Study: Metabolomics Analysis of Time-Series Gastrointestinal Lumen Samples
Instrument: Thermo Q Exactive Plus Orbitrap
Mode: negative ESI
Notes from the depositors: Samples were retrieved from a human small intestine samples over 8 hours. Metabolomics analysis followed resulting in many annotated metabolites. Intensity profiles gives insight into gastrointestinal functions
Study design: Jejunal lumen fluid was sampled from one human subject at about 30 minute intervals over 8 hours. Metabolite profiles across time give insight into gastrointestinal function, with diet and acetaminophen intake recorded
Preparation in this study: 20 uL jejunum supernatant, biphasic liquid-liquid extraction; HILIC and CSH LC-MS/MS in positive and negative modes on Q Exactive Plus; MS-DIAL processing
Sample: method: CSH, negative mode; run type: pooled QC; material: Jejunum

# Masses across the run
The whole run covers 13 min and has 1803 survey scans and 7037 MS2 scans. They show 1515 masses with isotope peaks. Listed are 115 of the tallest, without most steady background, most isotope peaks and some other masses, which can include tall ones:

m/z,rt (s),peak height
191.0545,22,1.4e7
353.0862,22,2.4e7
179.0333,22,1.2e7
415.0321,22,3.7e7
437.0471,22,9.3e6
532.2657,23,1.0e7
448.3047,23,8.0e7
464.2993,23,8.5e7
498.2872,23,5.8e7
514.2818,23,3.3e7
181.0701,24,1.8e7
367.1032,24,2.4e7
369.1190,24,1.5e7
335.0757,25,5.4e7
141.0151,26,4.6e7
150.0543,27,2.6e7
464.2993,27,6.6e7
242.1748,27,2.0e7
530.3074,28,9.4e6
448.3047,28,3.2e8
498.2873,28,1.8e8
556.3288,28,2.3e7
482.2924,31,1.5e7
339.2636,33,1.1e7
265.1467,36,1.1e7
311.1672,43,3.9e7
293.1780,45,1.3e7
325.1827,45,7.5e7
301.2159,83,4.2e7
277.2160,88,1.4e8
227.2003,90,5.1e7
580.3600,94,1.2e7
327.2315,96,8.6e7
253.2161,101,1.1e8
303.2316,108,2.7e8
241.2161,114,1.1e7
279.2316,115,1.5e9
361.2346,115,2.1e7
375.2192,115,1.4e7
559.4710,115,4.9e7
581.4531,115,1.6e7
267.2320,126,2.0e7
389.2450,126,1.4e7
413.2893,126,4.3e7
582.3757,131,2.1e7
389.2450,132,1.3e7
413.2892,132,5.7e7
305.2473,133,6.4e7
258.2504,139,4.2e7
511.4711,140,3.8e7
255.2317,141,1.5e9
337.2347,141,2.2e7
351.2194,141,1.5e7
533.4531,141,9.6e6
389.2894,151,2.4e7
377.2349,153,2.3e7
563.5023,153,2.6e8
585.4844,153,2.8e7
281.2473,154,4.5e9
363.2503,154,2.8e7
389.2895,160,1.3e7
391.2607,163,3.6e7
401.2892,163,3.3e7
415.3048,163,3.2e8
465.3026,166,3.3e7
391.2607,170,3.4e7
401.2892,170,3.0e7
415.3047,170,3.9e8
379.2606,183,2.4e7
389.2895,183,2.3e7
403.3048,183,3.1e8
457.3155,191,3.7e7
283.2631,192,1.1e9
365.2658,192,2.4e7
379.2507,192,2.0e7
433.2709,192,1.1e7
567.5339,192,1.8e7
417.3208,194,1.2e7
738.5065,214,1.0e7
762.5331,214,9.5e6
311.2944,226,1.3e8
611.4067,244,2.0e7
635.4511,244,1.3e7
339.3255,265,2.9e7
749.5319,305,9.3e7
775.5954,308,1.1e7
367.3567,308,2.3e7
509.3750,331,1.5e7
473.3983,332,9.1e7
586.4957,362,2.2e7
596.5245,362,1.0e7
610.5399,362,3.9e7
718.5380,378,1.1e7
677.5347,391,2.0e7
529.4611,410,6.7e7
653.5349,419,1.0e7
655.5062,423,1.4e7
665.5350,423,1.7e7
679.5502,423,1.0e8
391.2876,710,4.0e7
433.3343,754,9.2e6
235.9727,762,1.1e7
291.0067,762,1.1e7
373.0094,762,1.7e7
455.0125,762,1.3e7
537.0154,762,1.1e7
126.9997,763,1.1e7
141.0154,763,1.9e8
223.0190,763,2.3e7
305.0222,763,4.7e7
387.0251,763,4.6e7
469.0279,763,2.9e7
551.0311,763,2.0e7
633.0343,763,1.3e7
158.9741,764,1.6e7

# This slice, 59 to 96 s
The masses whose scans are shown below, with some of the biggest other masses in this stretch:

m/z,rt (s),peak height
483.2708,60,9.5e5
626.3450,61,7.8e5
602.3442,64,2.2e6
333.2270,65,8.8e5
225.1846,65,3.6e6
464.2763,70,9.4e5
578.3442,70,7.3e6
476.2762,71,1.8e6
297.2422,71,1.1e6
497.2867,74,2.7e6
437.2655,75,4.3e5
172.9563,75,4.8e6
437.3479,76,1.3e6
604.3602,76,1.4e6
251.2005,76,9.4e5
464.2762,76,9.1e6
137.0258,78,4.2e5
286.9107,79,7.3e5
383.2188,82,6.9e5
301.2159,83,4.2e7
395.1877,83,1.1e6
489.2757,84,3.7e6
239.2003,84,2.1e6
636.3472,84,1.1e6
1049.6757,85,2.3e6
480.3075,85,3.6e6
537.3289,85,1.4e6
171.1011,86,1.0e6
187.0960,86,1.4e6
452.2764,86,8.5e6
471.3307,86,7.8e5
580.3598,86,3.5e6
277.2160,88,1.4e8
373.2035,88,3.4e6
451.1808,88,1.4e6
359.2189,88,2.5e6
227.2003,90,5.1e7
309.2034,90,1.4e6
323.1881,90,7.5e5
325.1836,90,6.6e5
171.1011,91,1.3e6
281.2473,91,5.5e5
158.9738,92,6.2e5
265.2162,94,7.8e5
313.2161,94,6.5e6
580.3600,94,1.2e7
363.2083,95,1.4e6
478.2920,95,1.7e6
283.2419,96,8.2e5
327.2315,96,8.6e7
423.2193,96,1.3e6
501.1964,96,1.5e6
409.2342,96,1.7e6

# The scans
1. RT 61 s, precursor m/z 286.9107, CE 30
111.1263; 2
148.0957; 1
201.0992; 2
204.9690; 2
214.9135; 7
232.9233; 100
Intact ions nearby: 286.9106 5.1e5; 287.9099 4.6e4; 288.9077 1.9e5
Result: Reads as metal adduct ion. Estimated probability 0.62.

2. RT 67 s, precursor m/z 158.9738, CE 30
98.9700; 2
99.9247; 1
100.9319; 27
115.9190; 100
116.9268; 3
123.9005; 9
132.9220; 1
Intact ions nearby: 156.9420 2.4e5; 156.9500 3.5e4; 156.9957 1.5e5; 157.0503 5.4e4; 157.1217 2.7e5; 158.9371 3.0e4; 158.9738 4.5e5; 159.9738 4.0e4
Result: Reads as inorganic or metal-containing ion. Estimated probability 0.80.

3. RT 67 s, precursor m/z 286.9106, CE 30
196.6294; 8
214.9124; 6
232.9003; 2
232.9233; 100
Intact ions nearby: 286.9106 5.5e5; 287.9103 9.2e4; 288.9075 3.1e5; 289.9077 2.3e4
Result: Reads as inorganic or metal-containing ion. A better scan would help confirm this. Estimated probability 0.78.

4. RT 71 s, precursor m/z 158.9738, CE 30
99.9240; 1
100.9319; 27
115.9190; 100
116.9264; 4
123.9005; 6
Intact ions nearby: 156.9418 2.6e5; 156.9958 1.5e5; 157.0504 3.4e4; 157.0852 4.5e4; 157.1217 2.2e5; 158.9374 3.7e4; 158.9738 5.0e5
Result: Reads as inorganic or metal-containing ion. Estimated probability 0.80.

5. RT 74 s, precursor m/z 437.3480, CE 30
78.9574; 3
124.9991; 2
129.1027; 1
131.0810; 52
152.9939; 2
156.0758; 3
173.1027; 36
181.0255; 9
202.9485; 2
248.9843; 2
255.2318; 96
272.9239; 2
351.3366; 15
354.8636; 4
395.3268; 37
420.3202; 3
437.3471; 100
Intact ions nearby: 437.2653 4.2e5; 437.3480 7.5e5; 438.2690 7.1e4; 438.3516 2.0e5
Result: Likely the lipid FA 18:1 amide of arginine (C24H46N4O3, [M-H]-). Estimated probability 0.72.
Assigned peaks: 437.3471 precursor; 395.3268 C23H43N2O3- loss of CH2N2; 351.3366 C22H43N2O- loss of C2H2N2O2; 255.2318 C16H31O2-; 173.1027 C6H13N4O2-; 131.0810 C5H11N2O2-

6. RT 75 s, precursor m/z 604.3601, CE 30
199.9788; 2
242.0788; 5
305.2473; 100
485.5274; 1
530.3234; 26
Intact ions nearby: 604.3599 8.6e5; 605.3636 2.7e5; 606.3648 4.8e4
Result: C30H55NO9P-; most likely C28H52NO7P as [M+CH3COO]-. No structure assigned. Estimated probability 0.87. Class: Glycerophospholipids.
Assigned peaks: 530.3234 C27H49NO7P- loss of C3H6O2; 305.2473 C20H33O2-; 242.0788 C7H17NO6P-

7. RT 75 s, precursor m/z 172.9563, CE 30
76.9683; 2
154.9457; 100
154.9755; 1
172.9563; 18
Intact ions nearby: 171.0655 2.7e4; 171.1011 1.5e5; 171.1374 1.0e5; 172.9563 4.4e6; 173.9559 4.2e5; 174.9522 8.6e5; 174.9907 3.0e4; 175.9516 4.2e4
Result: Best ion formula, uncertain: C7H3Cl2O-. May be an in-source fragment. Estimated probability 0.83.

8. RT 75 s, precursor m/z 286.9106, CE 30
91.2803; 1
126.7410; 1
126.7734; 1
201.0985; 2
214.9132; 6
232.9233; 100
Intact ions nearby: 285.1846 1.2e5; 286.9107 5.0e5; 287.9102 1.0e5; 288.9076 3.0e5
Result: Reads as inorganic or metal-containing ion. A better scan would help confirm this. Estimated probability 0.78.

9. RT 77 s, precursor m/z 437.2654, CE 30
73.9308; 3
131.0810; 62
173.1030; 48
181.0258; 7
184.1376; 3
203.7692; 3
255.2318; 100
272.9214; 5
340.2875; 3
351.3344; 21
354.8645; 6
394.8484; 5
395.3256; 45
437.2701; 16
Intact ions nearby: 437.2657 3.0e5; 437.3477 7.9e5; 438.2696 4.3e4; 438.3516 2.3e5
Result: Best ion formula, uncertain: C21H42O7P-. Another ion of the same compound would help confirm this. The spectrum may be mixed.

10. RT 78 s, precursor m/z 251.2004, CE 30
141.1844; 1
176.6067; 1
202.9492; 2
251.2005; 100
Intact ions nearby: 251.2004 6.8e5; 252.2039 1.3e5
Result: Ion formula C16H27O2-; adduct and structure open. A better scan would help confirm this.

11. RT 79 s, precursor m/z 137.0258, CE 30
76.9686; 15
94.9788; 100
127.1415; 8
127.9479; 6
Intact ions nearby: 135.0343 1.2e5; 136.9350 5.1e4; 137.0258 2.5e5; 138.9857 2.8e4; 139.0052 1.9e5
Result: Reads as inorganic or metal-containing ion. Estimated probability 0.65.

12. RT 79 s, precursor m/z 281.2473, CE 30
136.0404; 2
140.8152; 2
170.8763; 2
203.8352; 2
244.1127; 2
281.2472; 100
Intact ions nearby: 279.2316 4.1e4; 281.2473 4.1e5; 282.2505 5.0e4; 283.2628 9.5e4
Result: Best ion formula, uncertain: C18H33O2-.

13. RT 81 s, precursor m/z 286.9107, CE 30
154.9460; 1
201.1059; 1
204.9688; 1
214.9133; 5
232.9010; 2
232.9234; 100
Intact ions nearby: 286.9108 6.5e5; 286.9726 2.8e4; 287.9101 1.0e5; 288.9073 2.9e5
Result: Reads as metal adduct ion. Estimated probability 0.62.

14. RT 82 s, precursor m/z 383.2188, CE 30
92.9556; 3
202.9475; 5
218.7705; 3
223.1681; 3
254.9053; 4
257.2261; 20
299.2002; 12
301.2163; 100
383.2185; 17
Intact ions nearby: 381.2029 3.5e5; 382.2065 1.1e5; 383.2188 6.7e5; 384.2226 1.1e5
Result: Best ion formula, uncertain: C24H31O4-. Estimated probability 0.71.
Assigned peaks: 383.2185 precursor; 301.2163 C20H29O2- loss of C4H2O2; 299.2002 C20H27O2- loss of C4H4O2

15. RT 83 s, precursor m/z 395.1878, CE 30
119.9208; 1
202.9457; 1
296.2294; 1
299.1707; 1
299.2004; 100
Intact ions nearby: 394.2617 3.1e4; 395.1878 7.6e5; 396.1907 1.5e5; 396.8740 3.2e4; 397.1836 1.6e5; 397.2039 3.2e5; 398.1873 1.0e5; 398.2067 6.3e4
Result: Best ion formula, uncertain: C21H31O5S-. Estimated probability 0.55.
Assigned peaks: 299.2004 C20H27O2- loss of CH4O3S

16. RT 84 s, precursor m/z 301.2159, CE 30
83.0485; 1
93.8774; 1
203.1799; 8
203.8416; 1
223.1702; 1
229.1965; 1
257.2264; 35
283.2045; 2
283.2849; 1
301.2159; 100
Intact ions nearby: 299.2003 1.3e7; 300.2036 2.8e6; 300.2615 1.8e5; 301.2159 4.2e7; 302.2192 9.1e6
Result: Ion formula C20H29O2-; adduct and structure open. Estimated probability 1.00. Class: Fatty Acyls.
Assigned peaks: 301.2159 precursor; 283.2045 C20H27O- loss of H2O; 257.2264 C19H29- loss of CO2; 223.1702 C14H23O2- loss of C6H6; 203.1799 C15H23- loss of C5H6O2

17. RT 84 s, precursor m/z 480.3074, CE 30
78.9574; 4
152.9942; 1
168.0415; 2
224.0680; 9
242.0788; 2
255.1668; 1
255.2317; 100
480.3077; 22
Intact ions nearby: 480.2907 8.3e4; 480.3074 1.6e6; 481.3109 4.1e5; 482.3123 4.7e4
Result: C23H47NO7P-; most likely C23H48NO7P as [M-H]-. No structure assigned. Estimated probability 0.99. Class: Glycerophospholipids.
Assigned peaks: 480.3077 precursor; 255.2317 C16H31O2-; 224.0680 C7H15NO5P-

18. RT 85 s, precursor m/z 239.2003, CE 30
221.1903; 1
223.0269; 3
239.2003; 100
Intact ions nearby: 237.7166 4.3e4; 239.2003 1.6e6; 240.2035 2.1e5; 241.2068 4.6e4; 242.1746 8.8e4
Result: Best ion formula, uncertain: C15H27O2-. A better scan would help confirm this.

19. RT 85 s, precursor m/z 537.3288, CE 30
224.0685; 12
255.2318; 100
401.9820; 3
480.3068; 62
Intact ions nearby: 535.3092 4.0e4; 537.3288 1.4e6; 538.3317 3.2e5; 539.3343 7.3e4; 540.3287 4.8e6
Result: C25H50N2O8P-; most likely C25H51N2O8P as [M-H]-. No structure assigned. Estimated probability 0.84. Class: Glycerophospholipids.
Assigned peaks: 480.3068 C23H47NO7P- loss of C2H3NO; 255.2318 C16H31O2-; 224.0685 C7H15NO5P-
Candidates for C25H51N2O8P [M-H]-, with the chance of each: CCCCCCCCCCCCCCCC(=O)OCC(COP(=O)(O)OCCN(C)C)OC(=O)NC (in silico) 15%; not listed 85%

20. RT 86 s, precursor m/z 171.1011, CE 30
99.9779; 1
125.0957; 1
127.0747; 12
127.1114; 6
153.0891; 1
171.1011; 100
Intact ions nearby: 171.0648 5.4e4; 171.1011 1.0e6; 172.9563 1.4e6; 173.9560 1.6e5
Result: Best ion formula, uncertain: C9H15O3-.

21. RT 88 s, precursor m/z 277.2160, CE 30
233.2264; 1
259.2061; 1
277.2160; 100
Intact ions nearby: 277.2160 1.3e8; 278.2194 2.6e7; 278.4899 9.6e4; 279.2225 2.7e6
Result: C18H29O2-; most likely C18H30O2 as [M-H]-. No structure assigned. Estimated probability 0.95. Class: Fatty Acyls.
Assigned peaks: 277.2160 precursor; 259.2061 C18H27O- loss of H2O; 233.2264 C17H29- loss of CO2

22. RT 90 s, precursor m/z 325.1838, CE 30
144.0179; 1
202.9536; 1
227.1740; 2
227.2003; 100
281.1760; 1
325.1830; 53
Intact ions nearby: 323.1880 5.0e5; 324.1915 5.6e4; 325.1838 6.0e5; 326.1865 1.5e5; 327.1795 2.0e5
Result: Best ion formula, uncertain: C18H29O3S-. Estimated probability 0.54.
Assigned peaks: 325.1830 precursor; 227.2003 C14H27O2- loss of C4H2OS
Candidates for C18H30O3S [M-H]-, with the chance of each: 2-dodecylbenzenesulfonic acid, CCCCCCCCCCCCc1ccccc1S(=O)(=O)O 31%; not listed 69%

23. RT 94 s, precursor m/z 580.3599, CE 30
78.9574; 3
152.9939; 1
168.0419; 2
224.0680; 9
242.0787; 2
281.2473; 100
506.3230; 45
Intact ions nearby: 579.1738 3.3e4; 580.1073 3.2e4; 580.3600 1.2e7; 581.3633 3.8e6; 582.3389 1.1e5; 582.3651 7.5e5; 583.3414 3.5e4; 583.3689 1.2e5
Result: Ion formula C28H55NO9P-; adduct and structure open. Estimated probability 1.00. Class: Glycerophospholipids.
Assigned peaks: 506.3230 C25H49NO7P- loss of C3H6O2; 281.2473 C18H33O2-; 224.0680 C7H15NO5P-

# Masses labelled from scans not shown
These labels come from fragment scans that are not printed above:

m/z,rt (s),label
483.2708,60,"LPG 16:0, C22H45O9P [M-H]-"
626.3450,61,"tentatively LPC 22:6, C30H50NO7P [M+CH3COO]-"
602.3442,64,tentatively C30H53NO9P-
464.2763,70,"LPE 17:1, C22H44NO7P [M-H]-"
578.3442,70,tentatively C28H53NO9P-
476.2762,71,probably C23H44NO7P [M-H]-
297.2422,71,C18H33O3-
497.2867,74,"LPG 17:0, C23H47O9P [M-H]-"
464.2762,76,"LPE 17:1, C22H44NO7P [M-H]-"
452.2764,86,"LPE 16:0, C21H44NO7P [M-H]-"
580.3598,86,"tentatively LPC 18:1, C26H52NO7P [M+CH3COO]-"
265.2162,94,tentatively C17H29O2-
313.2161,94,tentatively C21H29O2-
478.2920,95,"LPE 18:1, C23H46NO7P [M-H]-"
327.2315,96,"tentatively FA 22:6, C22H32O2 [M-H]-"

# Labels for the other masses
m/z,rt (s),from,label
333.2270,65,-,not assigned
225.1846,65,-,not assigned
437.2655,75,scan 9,tentatively C21H42O7P- (the spectrum may be mixed)
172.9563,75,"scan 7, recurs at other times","tentatively C7H3Cl2O- (perhaps background, or a peak's tail)"
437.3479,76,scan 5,"likely FA 18:1 amide of arginine, C24H46N4O3 [M-H]-"
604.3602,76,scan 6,probably C28H52NO7P [M+CH3COO]-
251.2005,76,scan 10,probably C16H27O2-
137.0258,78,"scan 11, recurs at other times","probably an inorganic or metal-containing ion (perhaps background, or a peak's tail)"
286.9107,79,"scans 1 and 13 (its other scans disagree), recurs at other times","probably a metal adduct ion (perhaps background, or a peak's tail)"
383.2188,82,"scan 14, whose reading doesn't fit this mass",not assigned
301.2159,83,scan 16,C20H29O2-
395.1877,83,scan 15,tentatively C21H31O5S-
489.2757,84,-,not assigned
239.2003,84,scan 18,tentatively C15H27O2-
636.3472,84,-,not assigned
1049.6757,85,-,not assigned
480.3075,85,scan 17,probably C23H48NO7P [M-H]-
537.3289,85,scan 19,probably C25H51N2O8P [M-H]-
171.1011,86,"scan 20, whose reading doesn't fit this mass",not assigned
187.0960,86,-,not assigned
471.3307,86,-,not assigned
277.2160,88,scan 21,probably C18H30O2 [M-H]-
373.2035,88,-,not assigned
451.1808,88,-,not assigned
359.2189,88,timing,probably [M-H+CH3COONa]- of the molecule that gives 277.2160 (C18H30O2)
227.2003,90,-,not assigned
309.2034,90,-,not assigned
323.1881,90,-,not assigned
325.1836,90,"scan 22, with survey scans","probably an isotope peak of 323.1881, and not the ion that its scan alone suggests"
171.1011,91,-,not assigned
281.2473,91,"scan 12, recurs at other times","tentatively C18H33O2- (perhaps background, or a peak's tail)"
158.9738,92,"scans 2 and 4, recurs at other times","probably an inorganic or metal-containing ion (perhaps background, or a peak's tail)"
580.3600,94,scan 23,C28H55NO9P-
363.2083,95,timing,probably [M+Cl]- of the molecule that gives 327.2315 (tentatively FA 22:6)
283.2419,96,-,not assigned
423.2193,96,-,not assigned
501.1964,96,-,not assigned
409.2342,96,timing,probably [M-H+CH3COONa]- of the molecule that gives 327.2315 (tentatively FA 22:6)

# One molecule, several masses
- At 88 s, 2 masses probably come from one molecule, C18H30O2: 277.2160 [M-H]- and 359.2189 [M-H+CH3COONa]-.
- At 96 s, 3 masses probably come from one molecule, tentatively FA 22:6 (C22H32O2): 327.2315 [M-H]-, 363.2083 [M+Cl]- and 409.2342 [M-H+CH3COONa]-.